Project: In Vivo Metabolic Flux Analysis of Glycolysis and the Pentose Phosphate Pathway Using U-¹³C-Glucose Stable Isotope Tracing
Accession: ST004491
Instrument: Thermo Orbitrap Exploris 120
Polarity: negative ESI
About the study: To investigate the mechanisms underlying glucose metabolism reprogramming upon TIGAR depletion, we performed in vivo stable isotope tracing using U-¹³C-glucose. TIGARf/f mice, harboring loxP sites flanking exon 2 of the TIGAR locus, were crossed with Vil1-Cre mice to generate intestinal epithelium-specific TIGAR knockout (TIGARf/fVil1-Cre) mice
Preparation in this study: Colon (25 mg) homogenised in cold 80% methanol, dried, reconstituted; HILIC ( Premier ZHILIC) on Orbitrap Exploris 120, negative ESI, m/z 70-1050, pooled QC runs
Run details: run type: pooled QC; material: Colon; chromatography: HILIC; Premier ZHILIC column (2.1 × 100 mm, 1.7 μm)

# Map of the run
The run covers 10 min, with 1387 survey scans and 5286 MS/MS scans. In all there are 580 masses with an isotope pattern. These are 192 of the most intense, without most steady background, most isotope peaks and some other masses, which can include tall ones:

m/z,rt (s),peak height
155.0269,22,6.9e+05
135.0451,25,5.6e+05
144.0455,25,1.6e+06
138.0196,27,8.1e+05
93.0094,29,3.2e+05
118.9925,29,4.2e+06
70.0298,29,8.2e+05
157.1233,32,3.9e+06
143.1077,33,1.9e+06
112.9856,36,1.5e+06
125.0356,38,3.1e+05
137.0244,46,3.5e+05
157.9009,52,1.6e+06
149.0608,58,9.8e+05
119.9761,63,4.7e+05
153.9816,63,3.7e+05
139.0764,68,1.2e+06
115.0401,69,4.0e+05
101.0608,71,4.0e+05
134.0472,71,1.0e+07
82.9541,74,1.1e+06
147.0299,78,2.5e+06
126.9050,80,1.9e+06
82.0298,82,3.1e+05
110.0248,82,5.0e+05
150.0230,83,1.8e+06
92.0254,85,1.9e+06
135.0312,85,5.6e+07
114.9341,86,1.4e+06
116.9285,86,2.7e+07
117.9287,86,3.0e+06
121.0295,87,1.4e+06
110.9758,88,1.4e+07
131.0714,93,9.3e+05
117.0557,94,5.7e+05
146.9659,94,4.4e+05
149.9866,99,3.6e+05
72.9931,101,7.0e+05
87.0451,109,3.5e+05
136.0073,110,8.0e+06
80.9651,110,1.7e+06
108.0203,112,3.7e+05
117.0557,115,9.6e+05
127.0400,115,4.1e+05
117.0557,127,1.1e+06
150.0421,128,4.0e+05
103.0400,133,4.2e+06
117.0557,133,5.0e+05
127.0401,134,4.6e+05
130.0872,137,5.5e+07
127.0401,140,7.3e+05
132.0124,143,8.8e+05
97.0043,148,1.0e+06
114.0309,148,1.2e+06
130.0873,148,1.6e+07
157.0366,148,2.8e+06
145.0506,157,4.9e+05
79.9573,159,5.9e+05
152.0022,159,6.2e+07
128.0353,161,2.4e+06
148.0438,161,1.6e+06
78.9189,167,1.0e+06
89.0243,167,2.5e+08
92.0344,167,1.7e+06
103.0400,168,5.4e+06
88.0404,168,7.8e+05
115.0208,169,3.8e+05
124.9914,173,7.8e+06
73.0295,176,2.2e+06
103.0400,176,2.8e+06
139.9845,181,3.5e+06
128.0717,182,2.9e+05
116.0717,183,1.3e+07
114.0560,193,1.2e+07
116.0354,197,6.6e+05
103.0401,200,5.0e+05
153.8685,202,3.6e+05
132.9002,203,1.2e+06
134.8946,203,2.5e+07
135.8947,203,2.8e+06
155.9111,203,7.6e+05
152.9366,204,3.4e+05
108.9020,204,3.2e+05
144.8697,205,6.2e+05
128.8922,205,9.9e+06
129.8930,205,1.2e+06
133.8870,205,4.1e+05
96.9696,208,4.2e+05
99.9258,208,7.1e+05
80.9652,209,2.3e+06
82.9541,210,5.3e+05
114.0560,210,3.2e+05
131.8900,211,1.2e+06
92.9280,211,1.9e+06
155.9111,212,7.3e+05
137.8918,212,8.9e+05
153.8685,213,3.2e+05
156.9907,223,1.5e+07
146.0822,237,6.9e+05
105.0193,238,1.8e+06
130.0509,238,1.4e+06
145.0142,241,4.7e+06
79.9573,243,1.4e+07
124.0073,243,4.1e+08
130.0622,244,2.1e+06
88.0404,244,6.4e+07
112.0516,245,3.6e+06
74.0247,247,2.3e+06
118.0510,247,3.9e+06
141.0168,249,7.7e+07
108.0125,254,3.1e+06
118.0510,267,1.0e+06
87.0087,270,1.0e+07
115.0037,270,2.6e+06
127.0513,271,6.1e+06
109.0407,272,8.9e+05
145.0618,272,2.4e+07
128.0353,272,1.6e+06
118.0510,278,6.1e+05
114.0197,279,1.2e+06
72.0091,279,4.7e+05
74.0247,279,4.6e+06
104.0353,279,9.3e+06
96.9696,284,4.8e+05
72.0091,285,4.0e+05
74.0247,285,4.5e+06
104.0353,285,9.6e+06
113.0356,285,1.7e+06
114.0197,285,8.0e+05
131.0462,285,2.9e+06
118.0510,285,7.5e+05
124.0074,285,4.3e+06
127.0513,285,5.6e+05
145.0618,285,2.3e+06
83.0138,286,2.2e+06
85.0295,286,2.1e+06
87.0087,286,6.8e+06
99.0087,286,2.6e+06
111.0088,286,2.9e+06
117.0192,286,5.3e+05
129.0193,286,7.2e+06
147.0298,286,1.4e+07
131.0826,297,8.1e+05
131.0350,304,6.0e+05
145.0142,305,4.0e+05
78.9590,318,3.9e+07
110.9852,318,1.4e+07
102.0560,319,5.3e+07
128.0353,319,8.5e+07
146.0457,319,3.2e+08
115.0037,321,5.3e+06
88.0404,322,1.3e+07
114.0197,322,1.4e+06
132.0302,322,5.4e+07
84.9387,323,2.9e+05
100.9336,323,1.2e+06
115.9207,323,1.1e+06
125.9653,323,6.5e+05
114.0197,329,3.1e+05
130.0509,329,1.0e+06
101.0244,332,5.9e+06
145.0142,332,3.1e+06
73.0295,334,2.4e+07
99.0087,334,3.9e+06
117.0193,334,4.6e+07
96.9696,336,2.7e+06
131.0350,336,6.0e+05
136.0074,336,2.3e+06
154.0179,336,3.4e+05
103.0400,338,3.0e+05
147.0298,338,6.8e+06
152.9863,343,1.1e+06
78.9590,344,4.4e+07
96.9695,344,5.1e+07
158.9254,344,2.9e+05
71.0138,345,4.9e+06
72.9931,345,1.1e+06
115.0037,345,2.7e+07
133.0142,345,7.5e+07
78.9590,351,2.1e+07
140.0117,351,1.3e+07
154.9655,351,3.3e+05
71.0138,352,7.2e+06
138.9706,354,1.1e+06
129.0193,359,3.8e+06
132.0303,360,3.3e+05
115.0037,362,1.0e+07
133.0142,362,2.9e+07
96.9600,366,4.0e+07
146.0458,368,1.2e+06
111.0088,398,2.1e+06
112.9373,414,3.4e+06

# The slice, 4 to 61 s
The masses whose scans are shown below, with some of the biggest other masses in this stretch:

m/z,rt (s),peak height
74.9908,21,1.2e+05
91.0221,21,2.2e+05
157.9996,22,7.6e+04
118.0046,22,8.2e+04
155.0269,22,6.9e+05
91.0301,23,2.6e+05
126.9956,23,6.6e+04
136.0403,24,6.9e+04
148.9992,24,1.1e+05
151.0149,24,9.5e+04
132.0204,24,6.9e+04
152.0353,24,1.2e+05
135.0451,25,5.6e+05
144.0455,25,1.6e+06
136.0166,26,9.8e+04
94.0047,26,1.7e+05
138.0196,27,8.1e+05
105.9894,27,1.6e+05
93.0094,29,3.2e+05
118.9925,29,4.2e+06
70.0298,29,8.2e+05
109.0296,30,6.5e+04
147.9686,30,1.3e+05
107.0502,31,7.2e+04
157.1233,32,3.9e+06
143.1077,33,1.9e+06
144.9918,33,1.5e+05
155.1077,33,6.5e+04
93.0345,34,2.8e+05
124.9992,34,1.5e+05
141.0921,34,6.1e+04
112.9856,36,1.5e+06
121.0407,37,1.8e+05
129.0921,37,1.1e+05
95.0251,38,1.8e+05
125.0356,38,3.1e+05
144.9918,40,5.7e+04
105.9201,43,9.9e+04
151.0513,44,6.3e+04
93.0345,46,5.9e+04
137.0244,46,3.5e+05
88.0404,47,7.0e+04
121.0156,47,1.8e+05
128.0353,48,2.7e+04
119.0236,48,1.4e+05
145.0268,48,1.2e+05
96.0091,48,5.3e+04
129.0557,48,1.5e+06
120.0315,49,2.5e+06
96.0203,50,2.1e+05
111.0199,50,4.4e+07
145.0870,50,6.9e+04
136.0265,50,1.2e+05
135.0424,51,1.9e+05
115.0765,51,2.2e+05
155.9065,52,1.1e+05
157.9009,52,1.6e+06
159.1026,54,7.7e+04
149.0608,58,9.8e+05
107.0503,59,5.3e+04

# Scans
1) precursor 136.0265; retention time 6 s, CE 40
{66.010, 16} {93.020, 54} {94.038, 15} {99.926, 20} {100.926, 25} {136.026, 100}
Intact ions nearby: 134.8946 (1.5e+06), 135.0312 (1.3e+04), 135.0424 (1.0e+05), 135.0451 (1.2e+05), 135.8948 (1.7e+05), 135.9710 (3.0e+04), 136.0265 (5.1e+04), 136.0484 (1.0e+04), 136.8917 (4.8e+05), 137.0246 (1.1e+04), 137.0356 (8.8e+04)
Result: Ion formula C4H2N5O-; adduct and structure open. (p = 1.00)

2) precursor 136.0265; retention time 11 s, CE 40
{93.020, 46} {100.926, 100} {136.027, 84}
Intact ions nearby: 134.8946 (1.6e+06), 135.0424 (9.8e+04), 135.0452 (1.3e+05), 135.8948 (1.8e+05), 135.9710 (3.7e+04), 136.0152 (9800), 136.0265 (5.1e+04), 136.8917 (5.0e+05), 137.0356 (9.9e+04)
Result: Ion formula C4H2N5O-; adduct and structure open. This scan alone may not settle the call. The spectrum may be mixed.

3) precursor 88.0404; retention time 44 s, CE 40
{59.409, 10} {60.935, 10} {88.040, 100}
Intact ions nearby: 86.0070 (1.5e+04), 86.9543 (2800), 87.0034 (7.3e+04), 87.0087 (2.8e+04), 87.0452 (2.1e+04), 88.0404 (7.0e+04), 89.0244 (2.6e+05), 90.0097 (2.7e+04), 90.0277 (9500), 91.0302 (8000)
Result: Ion formula C3H6NO2-; adduct and structure open. This scan alone may not settle the call.

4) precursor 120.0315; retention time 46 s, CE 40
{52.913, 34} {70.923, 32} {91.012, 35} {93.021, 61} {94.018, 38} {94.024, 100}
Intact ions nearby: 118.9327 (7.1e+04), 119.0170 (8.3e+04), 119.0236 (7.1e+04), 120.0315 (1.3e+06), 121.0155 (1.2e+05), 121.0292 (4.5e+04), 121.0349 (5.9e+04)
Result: Likely formula C4H3N5 ([M-H]-, ion C4H2N5-). Much of the strong signal is not assigned to this ion.

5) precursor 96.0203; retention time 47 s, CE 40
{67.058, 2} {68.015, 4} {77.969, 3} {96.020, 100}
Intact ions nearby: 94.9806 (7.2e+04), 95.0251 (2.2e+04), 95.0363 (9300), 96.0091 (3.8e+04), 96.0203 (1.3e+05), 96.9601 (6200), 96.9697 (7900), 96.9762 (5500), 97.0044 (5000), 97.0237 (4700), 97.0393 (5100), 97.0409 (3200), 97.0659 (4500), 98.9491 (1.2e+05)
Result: Likely formula C3H3N3O ([M-H]-, ion C3H2N3O-).

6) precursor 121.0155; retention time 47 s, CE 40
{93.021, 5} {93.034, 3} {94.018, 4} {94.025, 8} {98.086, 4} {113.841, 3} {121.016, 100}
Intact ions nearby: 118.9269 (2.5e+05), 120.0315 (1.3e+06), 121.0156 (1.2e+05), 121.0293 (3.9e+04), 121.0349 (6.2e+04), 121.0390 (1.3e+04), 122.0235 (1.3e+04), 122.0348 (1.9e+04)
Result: Ion formula probably C4HN4O-. This scan alone may not settle the call.

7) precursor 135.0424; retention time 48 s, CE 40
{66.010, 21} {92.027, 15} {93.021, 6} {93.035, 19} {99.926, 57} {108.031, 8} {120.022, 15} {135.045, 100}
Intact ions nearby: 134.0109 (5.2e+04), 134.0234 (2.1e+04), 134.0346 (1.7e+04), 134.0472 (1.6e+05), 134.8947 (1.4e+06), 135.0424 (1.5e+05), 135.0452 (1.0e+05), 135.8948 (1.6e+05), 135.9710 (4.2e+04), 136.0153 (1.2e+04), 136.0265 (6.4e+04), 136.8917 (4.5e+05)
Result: Ion formula C4H3N6-; adduct and structure open. This scan alone may not settle the call. The spectrum may be mixed.

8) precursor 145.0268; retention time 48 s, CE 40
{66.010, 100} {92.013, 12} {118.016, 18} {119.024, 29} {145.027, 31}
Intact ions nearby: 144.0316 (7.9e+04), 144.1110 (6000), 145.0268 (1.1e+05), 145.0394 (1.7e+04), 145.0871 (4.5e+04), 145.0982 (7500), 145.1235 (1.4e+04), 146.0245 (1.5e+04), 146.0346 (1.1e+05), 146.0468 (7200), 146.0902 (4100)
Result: Ion formula C5HN6-; adduct and structure open. This scan alone may not settle the call.

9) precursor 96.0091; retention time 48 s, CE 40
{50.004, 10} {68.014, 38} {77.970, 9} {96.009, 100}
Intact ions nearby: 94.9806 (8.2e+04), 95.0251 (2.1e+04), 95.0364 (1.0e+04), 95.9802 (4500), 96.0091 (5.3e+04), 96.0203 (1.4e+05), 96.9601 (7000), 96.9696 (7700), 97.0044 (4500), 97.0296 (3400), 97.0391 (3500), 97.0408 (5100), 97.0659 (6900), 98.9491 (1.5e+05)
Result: Ion formula probably C4H2NO2-. (p = 0.80) The spectrum may be mixed.
Peak formulas, by exact mass: m/z 50.004 C3N- (loss of CH2O2) | m/z 68.014 C3H2NO- (loss of CO) | m/z 96.009 C4H2NO2- precursor

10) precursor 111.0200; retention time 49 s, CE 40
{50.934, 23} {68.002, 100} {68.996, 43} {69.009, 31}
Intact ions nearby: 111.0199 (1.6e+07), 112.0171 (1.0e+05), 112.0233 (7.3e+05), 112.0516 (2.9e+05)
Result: Likely formula C4H4N2O2 ([M-H]-, ion C4H3N2O2-). (p = 0.74).
Candidates for C4H4N2O2 [M-H]-, with the chance of each: N-cyano-3-hydroxyprop-2-enamide, N#CNC(=O)C=CO 0.05 | N-cyano-2-hydroxyprop-2-enamide, C=C(O)C(=O)NC#N 0.03 | 2-oxo-1,3-dihydropyridazin-2-ium-4-one, O=C1C=CN=[N+]([O-])C1 0.03 | something else 0.89
Peak formulas, by exact mass: m/z 68.002 C2N2O-• | m/z 69.009 C2HN2O- (loss of C2H2O)

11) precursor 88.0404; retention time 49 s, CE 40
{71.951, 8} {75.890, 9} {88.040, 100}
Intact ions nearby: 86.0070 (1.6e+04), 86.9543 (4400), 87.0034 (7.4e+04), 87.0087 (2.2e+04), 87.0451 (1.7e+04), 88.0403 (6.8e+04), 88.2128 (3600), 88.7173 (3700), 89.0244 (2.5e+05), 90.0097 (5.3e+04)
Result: Ion formula C3H6NO2-; adduct and structure open. This scan alone may not settle the call.

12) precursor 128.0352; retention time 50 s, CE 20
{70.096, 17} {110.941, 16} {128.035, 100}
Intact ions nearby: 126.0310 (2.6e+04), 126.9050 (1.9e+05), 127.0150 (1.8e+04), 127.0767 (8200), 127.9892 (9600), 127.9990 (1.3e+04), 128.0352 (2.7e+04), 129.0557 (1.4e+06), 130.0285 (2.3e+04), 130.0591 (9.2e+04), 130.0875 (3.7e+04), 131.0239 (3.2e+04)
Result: Ion formula C5H6NO3-; adduct and structure open. This scan alone may not settle the call.

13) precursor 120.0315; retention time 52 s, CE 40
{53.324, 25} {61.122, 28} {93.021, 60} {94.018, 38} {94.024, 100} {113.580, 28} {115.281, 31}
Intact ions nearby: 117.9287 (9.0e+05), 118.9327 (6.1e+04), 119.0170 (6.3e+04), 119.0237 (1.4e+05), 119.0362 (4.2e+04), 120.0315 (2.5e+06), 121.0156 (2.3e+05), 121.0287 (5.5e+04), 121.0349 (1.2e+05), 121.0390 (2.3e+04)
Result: Likely formula C4H3N5 ([M-H]-, ion C4H2N5-). Much of the strong signal is not assigned to this ion.

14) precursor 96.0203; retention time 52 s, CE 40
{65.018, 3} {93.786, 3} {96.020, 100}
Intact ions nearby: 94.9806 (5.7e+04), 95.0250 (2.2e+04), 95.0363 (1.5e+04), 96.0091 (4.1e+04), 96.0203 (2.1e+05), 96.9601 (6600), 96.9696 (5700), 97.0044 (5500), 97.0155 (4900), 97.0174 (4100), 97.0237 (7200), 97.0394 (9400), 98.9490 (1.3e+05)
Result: Ion formula probably C3H2N3O-. This scan alone may not settle the call.

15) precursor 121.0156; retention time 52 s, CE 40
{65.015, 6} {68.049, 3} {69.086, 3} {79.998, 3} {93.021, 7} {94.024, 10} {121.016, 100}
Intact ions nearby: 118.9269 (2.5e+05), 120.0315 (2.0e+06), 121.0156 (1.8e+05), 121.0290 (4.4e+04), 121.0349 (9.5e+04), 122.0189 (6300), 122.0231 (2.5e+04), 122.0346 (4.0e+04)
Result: Ion formula probably C4HN4O-.

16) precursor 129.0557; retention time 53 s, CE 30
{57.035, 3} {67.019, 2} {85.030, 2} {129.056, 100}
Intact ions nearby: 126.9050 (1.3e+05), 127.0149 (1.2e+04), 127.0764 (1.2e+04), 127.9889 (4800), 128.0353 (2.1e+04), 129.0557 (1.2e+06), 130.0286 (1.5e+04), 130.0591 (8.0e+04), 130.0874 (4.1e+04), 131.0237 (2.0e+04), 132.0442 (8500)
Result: Ion formula C6H9O3-; adduct and structure open. (p = 1.00).
Peak formulas, by exact mass: m/z 57.035 C3H5O- (loss of C3H4O2) | m/z 67.019 C4H3O- (loss of C2H6O2) | m/z 85.030 C4H5O2- (loss of C2H4O) | m/z 129.056 C6H9O3- precursor

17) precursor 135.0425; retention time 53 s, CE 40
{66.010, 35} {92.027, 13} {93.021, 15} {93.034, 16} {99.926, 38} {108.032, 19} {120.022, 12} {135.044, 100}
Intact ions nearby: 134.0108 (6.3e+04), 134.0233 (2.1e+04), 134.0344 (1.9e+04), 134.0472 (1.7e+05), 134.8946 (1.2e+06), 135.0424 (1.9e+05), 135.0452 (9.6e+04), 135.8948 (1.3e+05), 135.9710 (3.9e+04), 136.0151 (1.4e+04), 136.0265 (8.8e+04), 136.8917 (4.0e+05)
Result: Likely formula C4H4N6 ([M-H]-, ion C4H3N6-). The spectrum may be mixed.

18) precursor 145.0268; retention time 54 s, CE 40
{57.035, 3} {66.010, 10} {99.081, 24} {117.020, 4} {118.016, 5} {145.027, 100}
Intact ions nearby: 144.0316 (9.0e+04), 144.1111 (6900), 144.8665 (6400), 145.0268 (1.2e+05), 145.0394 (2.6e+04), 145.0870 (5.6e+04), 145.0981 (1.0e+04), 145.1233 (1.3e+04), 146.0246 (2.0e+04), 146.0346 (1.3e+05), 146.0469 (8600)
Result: Ion formula probably C5HN6-. This scan alone may not settle the call. The spectrum may be mixed.

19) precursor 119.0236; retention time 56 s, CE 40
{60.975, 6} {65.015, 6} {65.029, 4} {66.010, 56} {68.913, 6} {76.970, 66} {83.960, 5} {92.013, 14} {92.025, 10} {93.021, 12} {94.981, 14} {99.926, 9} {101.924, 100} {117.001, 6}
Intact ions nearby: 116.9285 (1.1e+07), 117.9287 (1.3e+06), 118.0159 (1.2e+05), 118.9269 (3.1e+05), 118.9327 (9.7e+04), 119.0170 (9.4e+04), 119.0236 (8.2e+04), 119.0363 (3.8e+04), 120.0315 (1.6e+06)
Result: No confident match or formula. The spectrum may be mixed.

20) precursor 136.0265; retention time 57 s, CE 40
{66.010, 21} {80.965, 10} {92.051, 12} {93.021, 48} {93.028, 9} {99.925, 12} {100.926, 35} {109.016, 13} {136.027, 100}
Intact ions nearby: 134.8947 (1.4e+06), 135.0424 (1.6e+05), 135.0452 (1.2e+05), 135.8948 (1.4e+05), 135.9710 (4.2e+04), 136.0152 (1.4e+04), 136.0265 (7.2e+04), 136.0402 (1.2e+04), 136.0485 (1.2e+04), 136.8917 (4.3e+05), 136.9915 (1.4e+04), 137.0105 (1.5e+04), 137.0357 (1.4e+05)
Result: Ion formula C4H2N5O-; adduct and structure open. (p = 1.00)

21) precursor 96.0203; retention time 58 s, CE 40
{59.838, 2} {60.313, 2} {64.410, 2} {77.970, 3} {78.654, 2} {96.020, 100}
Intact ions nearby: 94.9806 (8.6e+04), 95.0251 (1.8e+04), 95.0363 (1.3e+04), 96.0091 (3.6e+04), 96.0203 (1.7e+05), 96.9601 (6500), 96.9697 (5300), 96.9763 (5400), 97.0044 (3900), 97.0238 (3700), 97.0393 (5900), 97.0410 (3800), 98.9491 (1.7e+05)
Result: Ion formula probably C3H2N3O-. This scan alone may not settle the call.

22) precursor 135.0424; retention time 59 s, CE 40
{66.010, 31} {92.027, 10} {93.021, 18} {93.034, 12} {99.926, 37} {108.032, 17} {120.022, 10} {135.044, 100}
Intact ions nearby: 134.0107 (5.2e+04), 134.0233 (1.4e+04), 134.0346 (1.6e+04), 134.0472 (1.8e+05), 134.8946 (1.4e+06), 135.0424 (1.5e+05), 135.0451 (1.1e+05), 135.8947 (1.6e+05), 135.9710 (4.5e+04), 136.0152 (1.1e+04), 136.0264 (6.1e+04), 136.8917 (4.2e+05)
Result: Likely formula C4H4N6 ([M-H]-, ion C4H3N6-). The spectrum may be mixed.

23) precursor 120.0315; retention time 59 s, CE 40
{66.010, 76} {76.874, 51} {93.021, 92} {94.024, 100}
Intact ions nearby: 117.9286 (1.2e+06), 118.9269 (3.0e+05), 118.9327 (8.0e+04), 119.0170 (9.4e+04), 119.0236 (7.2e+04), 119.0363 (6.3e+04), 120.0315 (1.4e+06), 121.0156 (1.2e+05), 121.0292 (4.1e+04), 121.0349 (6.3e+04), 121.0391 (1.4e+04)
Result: Likely formula C4H3N5 ([M-H]-, ion C4H2N5-). (p = 0.89).
Candidates for C4H3N5 [M-H]-, with the chance of each: 2H-triazolo[4,5-d]pyrimidine, c1ncc2n[nH]nc2n1 0.09 | 5H-pyrazolo[4,3-d]triazine, c1n[nH]c2cnnnc12 0.04 | something else 0.87

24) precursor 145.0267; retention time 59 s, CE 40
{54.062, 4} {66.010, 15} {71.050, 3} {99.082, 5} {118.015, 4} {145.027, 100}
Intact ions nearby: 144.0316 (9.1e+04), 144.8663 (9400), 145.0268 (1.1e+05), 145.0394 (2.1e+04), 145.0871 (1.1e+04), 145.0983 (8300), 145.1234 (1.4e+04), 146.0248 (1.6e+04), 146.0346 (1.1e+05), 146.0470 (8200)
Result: Likely formula C5H2N6 ([M-H]-, ion C5HN6-).

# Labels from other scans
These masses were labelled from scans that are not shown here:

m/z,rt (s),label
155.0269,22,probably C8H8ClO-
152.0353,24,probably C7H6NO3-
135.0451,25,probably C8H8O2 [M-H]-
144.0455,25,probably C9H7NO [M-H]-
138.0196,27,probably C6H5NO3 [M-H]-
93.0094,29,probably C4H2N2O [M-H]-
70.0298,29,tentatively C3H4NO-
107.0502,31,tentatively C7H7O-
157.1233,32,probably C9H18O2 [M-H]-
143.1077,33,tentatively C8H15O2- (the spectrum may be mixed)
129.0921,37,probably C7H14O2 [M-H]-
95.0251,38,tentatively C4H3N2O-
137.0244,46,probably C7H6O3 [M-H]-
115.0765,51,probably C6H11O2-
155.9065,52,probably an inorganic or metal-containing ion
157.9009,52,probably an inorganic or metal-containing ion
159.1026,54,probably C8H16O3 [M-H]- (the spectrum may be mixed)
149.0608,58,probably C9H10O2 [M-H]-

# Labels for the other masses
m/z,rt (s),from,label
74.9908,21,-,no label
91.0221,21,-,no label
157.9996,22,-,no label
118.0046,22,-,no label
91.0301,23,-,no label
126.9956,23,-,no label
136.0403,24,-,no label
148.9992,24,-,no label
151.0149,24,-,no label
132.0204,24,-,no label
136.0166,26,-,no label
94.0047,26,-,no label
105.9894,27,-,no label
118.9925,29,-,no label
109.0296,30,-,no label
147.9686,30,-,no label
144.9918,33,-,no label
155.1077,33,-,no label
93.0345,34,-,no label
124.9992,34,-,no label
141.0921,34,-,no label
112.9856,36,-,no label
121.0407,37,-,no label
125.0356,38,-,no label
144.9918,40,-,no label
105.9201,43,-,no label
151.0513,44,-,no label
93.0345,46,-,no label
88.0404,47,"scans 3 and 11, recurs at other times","probably C3H6NO2- (perhaps background, or a peak's tail)"
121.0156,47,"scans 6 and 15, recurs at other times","tentatively C4HN4O- (perhaps background, or a peak's tail)"
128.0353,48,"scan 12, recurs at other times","probably C5H6NO3- (perhaps background, or a peak's tail)"
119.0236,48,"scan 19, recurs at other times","no label (perhaps background, or a peak's tail)"
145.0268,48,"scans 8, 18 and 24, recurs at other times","probably C5H2N6 [M-H]- (perhaps background, or a peak's tail)"
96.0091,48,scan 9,tentatively C4H2NO2- (the spectrum may be mixed)
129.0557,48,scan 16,C6H9O3-
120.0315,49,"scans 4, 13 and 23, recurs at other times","probably C4H3N5 [M-H]- (the spectrum may be mixed) (perhaps background, or a peak's tail)"
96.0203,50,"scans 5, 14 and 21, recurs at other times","probably C3H3N3O [M-H]- (perhaps background, or a peak's tail)"
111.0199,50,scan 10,probably C4H4N2O2 [M-H]-
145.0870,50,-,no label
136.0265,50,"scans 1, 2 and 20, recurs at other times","C4H2N5O- (perhaps background, or a peak's tail)"
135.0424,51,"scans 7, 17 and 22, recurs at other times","probably C4H4N6 [M-H]- (the spectrum may be mixed) (perhaps background, or a peak's tail)"
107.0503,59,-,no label